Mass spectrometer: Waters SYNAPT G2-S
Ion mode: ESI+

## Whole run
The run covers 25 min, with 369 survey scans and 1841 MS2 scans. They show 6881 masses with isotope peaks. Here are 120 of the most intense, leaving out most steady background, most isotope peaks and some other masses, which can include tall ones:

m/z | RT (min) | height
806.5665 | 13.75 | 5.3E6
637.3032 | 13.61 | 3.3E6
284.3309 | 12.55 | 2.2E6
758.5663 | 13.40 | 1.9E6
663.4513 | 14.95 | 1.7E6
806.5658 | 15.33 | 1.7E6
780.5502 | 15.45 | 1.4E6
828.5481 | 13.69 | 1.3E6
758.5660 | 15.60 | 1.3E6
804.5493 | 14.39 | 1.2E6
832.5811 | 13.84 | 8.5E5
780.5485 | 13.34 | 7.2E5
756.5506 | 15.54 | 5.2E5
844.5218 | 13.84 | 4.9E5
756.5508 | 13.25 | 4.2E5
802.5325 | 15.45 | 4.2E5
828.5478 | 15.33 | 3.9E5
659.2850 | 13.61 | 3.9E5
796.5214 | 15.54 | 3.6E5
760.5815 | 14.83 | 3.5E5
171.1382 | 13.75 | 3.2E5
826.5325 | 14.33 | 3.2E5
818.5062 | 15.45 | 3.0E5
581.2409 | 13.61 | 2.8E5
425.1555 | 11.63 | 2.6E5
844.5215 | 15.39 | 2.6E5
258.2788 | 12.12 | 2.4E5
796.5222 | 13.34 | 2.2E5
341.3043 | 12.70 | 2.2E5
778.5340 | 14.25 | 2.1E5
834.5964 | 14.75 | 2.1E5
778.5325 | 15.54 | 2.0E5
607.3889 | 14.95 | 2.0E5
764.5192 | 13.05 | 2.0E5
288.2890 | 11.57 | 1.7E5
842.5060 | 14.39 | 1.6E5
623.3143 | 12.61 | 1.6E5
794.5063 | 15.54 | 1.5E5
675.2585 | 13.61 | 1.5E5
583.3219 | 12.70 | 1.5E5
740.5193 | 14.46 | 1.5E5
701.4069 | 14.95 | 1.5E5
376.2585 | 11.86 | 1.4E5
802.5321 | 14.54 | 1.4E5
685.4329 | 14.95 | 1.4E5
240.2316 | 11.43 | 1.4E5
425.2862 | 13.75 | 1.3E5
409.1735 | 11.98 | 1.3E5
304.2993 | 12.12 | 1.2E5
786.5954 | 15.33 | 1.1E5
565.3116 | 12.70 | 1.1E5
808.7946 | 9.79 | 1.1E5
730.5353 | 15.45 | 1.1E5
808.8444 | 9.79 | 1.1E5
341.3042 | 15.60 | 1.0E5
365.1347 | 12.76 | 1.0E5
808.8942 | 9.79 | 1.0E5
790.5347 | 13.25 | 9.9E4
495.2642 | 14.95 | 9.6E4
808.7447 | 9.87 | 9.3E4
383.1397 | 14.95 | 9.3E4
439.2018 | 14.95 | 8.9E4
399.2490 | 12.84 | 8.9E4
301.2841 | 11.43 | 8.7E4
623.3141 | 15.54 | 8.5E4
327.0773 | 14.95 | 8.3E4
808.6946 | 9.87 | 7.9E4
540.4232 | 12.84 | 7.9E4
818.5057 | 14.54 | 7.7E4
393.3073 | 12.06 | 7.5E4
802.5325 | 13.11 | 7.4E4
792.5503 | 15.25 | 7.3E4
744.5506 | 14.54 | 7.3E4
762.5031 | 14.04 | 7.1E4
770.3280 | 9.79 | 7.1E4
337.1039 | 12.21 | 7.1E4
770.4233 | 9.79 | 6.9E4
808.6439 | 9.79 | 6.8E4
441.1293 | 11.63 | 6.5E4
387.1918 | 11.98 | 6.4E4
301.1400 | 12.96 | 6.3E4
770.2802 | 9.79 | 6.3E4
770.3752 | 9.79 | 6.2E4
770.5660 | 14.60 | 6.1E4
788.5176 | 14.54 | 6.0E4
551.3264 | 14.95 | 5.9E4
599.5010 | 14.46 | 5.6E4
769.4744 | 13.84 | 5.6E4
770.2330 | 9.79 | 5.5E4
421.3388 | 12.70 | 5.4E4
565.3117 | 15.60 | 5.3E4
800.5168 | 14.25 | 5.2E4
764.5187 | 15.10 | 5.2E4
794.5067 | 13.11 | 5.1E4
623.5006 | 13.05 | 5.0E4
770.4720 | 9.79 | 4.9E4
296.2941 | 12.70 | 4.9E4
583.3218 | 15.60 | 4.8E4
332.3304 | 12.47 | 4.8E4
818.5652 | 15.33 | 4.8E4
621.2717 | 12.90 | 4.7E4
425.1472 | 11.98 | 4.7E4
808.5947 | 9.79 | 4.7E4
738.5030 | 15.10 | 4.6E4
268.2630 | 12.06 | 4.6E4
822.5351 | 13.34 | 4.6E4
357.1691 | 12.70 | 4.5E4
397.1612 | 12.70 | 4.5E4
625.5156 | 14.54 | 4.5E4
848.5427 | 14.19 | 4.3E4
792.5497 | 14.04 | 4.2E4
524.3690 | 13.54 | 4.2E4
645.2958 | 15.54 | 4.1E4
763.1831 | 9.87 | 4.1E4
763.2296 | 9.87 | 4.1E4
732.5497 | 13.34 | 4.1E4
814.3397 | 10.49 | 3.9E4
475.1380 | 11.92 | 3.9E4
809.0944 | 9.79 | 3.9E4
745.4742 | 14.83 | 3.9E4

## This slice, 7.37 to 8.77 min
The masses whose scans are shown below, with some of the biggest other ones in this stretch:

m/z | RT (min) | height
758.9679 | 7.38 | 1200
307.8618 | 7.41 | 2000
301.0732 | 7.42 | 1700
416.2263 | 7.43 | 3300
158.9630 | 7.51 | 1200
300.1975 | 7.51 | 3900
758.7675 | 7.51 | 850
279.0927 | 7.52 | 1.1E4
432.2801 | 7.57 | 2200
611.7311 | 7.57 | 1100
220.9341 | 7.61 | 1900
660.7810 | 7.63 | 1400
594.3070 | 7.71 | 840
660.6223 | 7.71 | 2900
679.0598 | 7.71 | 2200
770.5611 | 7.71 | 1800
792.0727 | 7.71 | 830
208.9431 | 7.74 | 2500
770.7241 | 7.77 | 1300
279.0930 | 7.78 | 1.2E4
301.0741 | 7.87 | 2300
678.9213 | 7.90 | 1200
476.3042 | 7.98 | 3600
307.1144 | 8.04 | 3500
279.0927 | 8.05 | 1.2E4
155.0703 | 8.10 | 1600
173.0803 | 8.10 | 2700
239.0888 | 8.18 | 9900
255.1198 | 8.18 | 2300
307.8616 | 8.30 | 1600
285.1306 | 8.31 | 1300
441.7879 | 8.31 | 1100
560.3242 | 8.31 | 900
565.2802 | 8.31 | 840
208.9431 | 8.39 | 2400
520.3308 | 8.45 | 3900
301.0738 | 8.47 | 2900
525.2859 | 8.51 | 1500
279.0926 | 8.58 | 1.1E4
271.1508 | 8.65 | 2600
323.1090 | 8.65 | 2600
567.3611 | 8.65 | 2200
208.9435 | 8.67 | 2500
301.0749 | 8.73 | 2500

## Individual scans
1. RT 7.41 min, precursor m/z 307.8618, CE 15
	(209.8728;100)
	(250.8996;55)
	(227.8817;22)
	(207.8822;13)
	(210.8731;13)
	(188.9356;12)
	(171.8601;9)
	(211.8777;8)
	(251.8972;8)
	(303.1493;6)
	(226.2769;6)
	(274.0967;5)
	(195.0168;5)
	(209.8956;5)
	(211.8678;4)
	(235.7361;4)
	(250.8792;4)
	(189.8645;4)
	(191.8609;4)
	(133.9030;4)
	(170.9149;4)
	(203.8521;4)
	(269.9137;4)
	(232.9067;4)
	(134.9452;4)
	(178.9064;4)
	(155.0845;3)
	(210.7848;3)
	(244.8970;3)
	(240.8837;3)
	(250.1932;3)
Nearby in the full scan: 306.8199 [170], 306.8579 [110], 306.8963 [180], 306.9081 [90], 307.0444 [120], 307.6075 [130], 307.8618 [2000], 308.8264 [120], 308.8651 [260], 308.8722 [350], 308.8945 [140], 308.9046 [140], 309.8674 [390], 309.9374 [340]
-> Reads as inorganic or metal-containing ion.

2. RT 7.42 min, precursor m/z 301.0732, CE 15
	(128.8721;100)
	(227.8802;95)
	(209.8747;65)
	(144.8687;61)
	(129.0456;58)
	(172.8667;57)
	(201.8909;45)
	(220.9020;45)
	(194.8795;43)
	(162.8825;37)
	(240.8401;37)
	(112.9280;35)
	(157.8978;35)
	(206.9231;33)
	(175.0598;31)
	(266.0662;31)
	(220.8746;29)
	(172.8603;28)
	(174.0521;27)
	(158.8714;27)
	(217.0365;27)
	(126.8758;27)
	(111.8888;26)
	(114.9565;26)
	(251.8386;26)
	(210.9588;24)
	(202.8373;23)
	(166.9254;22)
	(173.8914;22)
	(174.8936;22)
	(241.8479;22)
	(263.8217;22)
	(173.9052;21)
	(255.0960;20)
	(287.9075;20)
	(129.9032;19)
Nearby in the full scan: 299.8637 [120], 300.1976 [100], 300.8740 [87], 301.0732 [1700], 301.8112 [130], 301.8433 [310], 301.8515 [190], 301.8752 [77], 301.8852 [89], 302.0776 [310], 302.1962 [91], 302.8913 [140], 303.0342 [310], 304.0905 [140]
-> Ion formula probably C18H15NaOP+. Another ion of the same compound would help confirm this. Much of the strong signal is not assigned to this ion.

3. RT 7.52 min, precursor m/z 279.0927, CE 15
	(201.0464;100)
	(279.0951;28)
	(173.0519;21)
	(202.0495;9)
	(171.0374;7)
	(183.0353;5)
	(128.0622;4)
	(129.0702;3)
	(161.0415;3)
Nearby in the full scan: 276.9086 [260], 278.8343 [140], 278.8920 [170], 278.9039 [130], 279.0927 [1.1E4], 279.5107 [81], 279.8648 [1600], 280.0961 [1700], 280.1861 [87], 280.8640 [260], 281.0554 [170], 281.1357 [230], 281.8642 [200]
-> [M+H]+ of C18H15OP, probably Triphenylphosphine oxide, O=P(c1ccccc1)(c1ccccc1)c1ccccc1. Class: Benzene and substituted derivatives.
Candidates for C18H15OP [M+H]+, with the chance of each:
  Triphenylphosphine oxide, O=P(c1ccccc1)(c1ccccc1)c1ccccc1: 71%
  something else: 29%
Annotated peaks:
  201.0464 = C12H10OP+ (piece *P(=O)(c1ccccc1)c1ccccc1)
  279.0951 = C18H16OP+ (precursor)

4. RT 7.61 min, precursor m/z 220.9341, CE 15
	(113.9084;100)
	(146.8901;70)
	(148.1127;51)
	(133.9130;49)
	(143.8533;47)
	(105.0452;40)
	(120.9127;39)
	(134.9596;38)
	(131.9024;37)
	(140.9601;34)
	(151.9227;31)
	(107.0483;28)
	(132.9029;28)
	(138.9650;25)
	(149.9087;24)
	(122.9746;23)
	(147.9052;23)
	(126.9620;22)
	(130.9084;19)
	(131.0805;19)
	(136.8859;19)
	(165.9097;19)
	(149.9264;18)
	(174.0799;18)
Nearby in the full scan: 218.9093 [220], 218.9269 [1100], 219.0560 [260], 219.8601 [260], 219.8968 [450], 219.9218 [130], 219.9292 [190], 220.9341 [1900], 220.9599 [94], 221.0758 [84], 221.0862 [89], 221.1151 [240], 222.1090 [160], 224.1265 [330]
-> Not annotated.

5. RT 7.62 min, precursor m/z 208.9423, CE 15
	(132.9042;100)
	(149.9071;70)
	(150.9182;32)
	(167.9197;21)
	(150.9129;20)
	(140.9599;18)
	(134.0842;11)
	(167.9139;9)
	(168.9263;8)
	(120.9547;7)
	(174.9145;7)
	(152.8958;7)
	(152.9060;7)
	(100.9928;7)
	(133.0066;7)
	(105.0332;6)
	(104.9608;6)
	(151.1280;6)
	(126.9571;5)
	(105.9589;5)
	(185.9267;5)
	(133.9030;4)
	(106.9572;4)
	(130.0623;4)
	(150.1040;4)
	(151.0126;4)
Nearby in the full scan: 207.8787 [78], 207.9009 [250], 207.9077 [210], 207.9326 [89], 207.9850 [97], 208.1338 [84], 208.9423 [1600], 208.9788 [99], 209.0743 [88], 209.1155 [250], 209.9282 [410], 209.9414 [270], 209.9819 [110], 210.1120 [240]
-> Reads as inorganic or metal-containing ion. A better scan would help confirm this.

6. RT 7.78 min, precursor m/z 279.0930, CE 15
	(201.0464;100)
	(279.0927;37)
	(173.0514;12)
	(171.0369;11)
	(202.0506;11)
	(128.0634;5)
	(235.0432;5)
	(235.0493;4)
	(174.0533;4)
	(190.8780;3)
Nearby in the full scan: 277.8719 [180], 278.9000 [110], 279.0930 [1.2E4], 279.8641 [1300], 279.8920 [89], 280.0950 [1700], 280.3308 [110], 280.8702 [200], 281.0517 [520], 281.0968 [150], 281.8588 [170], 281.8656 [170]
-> Tentatively Triphenylphosphine oxide, O=P(c1ccccc1)(c1ccccc1)c1ccccc1 (C18H15OP, [M+H]+). Class: Benzene and substituted derivatives. A better scan would help confirm this.
Candidates for C18H15OP [M+H]+, with the chance of each:
  Triphenylphosphine oxide, O=P(c1ccccc1)(c1ccccc1)c1ccccc1: 52%
  something else: 48%
Annotated peaks:
  201.0464 = C12H10OP+ loss of C6H6
  279.0927 = C18H16OP+ (precursor)

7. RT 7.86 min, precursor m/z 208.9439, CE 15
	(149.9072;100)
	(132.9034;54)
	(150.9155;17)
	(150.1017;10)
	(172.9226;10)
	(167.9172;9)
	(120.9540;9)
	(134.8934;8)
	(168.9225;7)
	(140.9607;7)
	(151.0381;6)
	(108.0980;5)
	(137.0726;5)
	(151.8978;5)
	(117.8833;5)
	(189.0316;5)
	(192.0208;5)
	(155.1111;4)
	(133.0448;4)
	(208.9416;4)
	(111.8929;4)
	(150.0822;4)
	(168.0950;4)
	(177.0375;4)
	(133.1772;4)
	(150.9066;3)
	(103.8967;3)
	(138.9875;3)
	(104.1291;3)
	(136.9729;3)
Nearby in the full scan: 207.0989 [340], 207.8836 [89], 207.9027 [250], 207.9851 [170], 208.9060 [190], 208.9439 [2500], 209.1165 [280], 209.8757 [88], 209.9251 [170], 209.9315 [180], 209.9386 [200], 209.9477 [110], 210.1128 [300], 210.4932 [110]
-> Reads as inorganic or metal-containing ion.

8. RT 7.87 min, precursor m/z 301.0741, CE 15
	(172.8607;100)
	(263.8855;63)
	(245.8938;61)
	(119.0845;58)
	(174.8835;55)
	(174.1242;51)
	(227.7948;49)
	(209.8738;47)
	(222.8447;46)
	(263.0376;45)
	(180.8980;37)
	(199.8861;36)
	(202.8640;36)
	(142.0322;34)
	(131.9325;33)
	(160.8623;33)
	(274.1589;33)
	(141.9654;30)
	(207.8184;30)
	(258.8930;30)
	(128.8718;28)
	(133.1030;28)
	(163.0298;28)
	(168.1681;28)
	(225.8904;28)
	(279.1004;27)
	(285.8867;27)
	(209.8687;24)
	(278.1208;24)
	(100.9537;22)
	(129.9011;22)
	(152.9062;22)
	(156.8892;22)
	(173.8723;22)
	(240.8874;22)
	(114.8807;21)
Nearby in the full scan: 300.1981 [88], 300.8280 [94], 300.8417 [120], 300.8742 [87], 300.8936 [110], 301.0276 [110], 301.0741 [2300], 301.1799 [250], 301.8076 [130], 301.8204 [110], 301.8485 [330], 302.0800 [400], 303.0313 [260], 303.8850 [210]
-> The ion is C18H15NaOP+. Another ion of the same compound would help confirm this. Much of the strong signal is not assigned to this ion.

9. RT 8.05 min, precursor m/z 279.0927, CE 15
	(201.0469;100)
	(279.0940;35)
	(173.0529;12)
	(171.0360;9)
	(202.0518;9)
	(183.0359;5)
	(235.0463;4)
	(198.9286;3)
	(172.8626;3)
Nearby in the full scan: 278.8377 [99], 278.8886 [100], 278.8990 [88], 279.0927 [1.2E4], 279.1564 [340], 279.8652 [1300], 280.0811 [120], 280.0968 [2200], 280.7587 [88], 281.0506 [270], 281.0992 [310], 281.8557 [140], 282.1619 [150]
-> [M+H]+ of C18H15OP, probably Triphenylphosphine oxide, O=P(c1ccccc1)(c1ccccc1)c1ccccc1. Class: Benzene and substituted derivatives.
Candidates for C18H15OP [M+H]+, with the chance of each:
  Triphenylphosphine oxide, O=P(c1ccccc1)(c1ccccc1)c1ccccc1: 72%
  something else: 28%
Annotated peaks:
  201.0469 = C12H10OP+ (piece *P(=O)(c1ccccc1)c1ccccc1)
  279.0940 = C18H16OP+ (precursor)

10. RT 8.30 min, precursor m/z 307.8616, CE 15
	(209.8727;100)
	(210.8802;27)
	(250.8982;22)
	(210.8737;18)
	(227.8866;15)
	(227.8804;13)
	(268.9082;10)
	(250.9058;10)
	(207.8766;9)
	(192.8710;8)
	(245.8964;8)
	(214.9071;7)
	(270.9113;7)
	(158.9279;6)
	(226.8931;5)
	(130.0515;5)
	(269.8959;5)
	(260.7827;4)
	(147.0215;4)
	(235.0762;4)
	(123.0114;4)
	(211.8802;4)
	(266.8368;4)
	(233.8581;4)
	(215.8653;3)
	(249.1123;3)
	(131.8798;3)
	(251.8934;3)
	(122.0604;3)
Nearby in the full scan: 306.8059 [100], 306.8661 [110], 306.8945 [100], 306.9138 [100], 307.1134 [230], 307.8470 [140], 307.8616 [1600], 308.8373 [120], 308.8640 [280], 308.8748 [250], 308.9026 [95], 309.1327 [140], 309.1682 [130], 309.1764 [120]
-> Reads as inorganic or metal-containing ion.

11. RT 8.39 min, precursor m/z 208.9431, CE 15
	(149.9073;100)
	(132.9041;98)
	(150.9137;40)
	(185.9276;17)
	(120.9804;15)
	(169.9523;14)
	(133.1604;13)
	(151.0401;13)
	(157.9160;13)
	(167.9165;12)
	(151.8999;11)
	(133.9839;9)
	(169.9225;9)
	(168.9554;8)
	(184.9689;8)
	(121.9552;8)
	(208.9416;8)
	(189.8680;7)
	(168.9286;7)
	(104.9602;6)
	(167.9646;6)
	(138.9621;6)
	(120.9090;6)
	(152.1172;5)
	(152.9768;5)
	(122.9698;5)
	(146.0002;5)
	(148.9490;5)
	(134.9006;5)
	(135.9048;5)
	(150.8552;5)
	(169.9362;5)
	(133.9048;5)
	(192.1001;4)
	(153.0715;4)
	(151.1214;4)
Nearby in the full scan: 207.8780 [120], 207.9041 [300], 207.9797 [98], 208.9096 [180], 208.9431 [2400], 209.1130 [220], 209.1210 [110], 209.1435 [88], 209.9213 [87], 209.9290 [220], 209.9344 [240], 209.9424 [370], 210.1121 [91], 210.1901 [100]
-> Reads as inorganic or metal-containing ion. A better scan would help confirm this.

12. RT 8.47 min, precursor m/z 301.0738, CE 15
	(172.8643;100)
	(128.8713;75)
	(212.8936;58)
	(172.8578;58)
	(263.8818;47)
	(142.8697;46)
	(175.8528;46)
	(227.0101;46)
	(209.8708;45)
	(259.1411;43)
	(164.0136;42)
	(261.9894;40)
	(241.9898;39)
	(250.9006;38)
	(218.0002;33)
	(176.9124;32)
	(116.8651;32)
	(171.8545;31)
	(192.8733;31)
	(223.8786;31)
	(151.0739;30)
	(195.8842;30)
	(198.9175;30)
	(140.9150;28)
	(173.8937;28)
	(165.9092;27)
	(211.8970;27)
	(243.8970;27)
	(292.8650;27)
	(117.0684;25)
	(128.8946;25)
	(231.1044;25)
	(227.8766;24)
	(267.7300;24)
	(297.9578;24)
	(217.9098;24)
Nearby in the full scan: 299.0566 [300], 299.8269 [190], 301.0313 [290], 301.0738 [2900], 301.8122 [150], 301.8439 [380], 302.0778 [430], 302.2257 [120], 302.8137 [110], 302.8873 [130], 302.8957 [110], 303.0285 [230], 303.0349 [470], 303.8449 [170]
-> Ion formula probably C18H15NaOP+. Another ion of the same compound would help confirm this. Much of the strong signal is not assigned to this ion.

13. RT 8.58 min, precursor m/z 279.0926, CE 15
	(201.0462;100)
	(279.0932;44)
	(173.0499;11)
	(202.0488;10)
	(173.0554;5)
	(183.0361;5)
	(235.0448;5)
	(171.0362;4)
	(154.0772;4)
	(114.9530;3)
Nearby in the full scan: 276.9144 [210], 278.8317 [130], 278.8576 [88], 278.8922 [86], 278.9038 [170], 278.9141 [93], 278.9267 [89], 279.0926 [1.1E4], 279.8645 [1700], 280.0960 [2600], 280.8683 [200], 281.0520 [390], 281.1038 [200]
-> Tentatively Triphenylphosphine oxide, O=P(c1ccccc1)(c1ccccc1)c1ccccc1 (C18H15OP, [M+H]+). Class: Benzene and substituted derivatives. A better scan would help confirm this.
Candidates for C18H15OP [M+H]+, with the chance of each:
  Triphenylphosphine oxide, O=P(c1ccccc1)(c1ccccc1)c1ccccc1: 54%
  2-diphenylphosphanylphenol, Oc1ccccc1P(c1ccccc1)c1ccccc1: 3%
  4-diphenylphosphanylphenol, Oc1ccc(P(c2ccccc2)c2ccccc2)cc1: 3%
  something else: 40%
Annotated peaks:
  201.0462 = C12H10OP+ loss of C6H6
  279.0932 = C18H16OP+ (precursor)

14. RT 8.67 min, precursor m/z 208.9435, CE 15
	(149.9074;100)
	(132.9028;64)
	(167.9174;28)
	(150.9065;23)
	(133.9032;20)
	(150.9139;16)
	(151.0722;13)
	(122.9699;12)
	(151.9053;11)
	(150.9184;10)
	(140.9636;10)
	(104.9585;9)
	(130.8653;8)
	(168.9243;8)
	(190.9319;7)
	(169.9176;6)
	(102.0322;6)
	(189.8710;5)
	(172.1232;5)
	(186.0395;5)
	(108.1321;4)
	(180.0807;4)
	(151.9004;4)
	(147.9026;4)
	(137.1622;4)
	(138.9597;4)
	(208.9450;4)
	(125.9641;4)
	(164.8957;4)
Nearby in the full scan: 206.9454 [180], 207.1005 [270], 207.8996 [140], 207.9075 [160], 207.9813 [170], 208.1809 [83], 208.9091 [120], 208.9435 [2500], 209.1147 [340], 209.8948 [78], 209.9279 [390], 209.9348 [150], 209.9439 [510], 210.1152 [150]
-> Reads as inorganic or metal-containing ion.

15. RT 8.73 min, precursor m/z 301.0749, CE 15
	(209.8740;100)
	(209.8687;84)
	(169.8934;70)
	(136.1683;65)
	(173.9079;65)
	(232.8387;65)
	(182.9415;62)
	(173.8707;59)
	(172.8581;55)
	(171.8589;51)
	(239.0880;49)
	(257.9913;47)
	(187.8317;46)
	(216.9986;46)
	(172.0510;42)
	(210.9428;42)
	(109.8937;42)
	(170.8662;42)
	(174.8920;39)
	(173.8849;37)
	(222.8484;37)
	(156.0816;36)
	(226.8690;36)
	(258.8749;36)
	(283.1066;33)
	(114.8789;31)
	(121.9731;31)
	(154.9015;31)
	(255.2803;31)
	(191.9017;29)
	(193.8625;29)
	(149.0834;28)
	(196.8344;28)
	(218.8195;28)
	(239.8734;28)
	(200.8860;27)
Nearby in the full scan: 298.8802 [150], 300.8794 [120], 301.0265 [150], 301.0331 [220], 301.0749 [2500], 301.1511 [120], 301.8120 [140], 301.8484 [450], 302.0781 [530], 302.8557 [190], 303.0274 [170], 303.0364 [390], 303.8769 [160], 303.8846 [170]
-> The ion is C18H15NaOP+. Another ion of the same compound would help confirm this. Much of the strong signal is not assigned to this ion.

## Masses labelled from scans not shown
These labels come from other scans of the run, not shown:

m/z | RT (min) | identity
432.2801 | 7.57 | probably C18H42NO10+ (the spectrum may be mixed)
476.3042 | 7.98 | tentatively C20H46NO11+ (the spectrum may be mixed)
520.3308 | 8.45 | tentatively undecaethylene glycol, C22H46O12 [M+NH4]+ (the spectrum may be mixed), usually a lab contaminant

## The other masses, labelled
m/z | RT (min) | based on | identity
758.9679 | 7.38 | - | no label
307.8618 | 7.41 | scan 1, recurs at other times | probably an inorganic or metal-containing ion (perhaps background, or a peak's tail)
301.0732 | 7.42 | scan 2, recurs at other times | tentatively C18H15NaOP+ (the spectrum may be mixed) (perhaps background, or a peak's tail)
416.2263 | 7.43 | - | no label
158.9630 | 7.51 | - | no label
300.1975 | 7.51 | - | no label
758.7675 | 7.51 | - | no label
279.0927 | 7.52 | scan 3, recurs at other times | likely Triphenylphosphine oxide, C18H15OP [M+H]+, usually a lab contaminant (perhaps background, or a peak's tail)
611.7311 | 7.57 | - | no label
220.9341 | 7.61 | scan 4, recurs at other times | no label (perhaps background, or a peak's tail)
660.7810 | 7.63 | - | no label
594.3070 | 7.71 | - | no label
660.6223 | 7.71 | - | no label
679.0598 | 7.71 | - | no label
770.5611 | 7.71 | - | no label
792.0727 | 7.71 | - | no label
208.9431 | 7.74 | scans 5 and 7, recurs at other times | probably an inorganic or metal-containing ion (perhaps background, or a peak's tail)
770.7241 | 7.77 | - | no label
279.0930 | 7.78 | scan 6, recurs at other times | tentatively Triphenylphosphine oxide, C18H15OP [M+H]+, usually a lab contaminant (perhaps background, or a peak's tail)
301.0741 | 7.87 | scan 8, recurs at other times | probably C18H15NaOP+ (the spectrum may be mixed) (perhaps background, or a peak's tail)
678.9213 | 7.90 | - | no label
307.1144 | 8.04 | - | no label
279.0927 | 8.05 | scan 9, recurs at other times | likely Triphenylphosphine oxide, C18H15OP [M+H]+, usually a lab contaminant (perhaps background, or a peak's tail)
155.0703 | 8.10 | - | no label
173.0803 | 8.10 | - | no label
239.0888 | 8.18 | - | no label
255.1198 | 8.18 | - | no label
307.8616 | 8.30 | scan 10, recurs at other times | probably an inorganic or metal-containing ion (perhaps background, or a peak's tail)
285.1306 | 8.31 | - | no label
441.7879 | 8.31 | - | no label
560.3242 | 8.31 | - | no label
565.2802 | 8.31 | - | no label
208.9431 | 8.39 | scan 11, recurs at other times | probably an inorganic or metal-containing ion (perhaps background, or a peak's tail)
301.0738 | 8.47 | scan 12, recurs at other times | tentatively C18H15NaOP+ (the spectrum may be mixed) (perhaps background, or a peak's tail)
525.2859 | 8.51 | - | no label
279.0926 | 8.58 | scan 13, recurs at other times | tentatively Triphenylphosphine oxide, C18H15OP [M+H]+, usually a lab contaminant (perhaps background, or a peak's tail)
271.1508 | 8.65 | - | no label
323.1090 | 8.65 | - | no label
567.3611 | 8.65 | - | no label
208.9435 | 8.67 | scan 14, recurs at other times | probably an inorganic or metal-containing ion (perhaps background, or a peak's tail)
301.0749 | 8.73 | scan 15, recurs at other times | probably C18H15NaOP+ (the spectrum may be mixed) (perhaps background, or a peak's tail)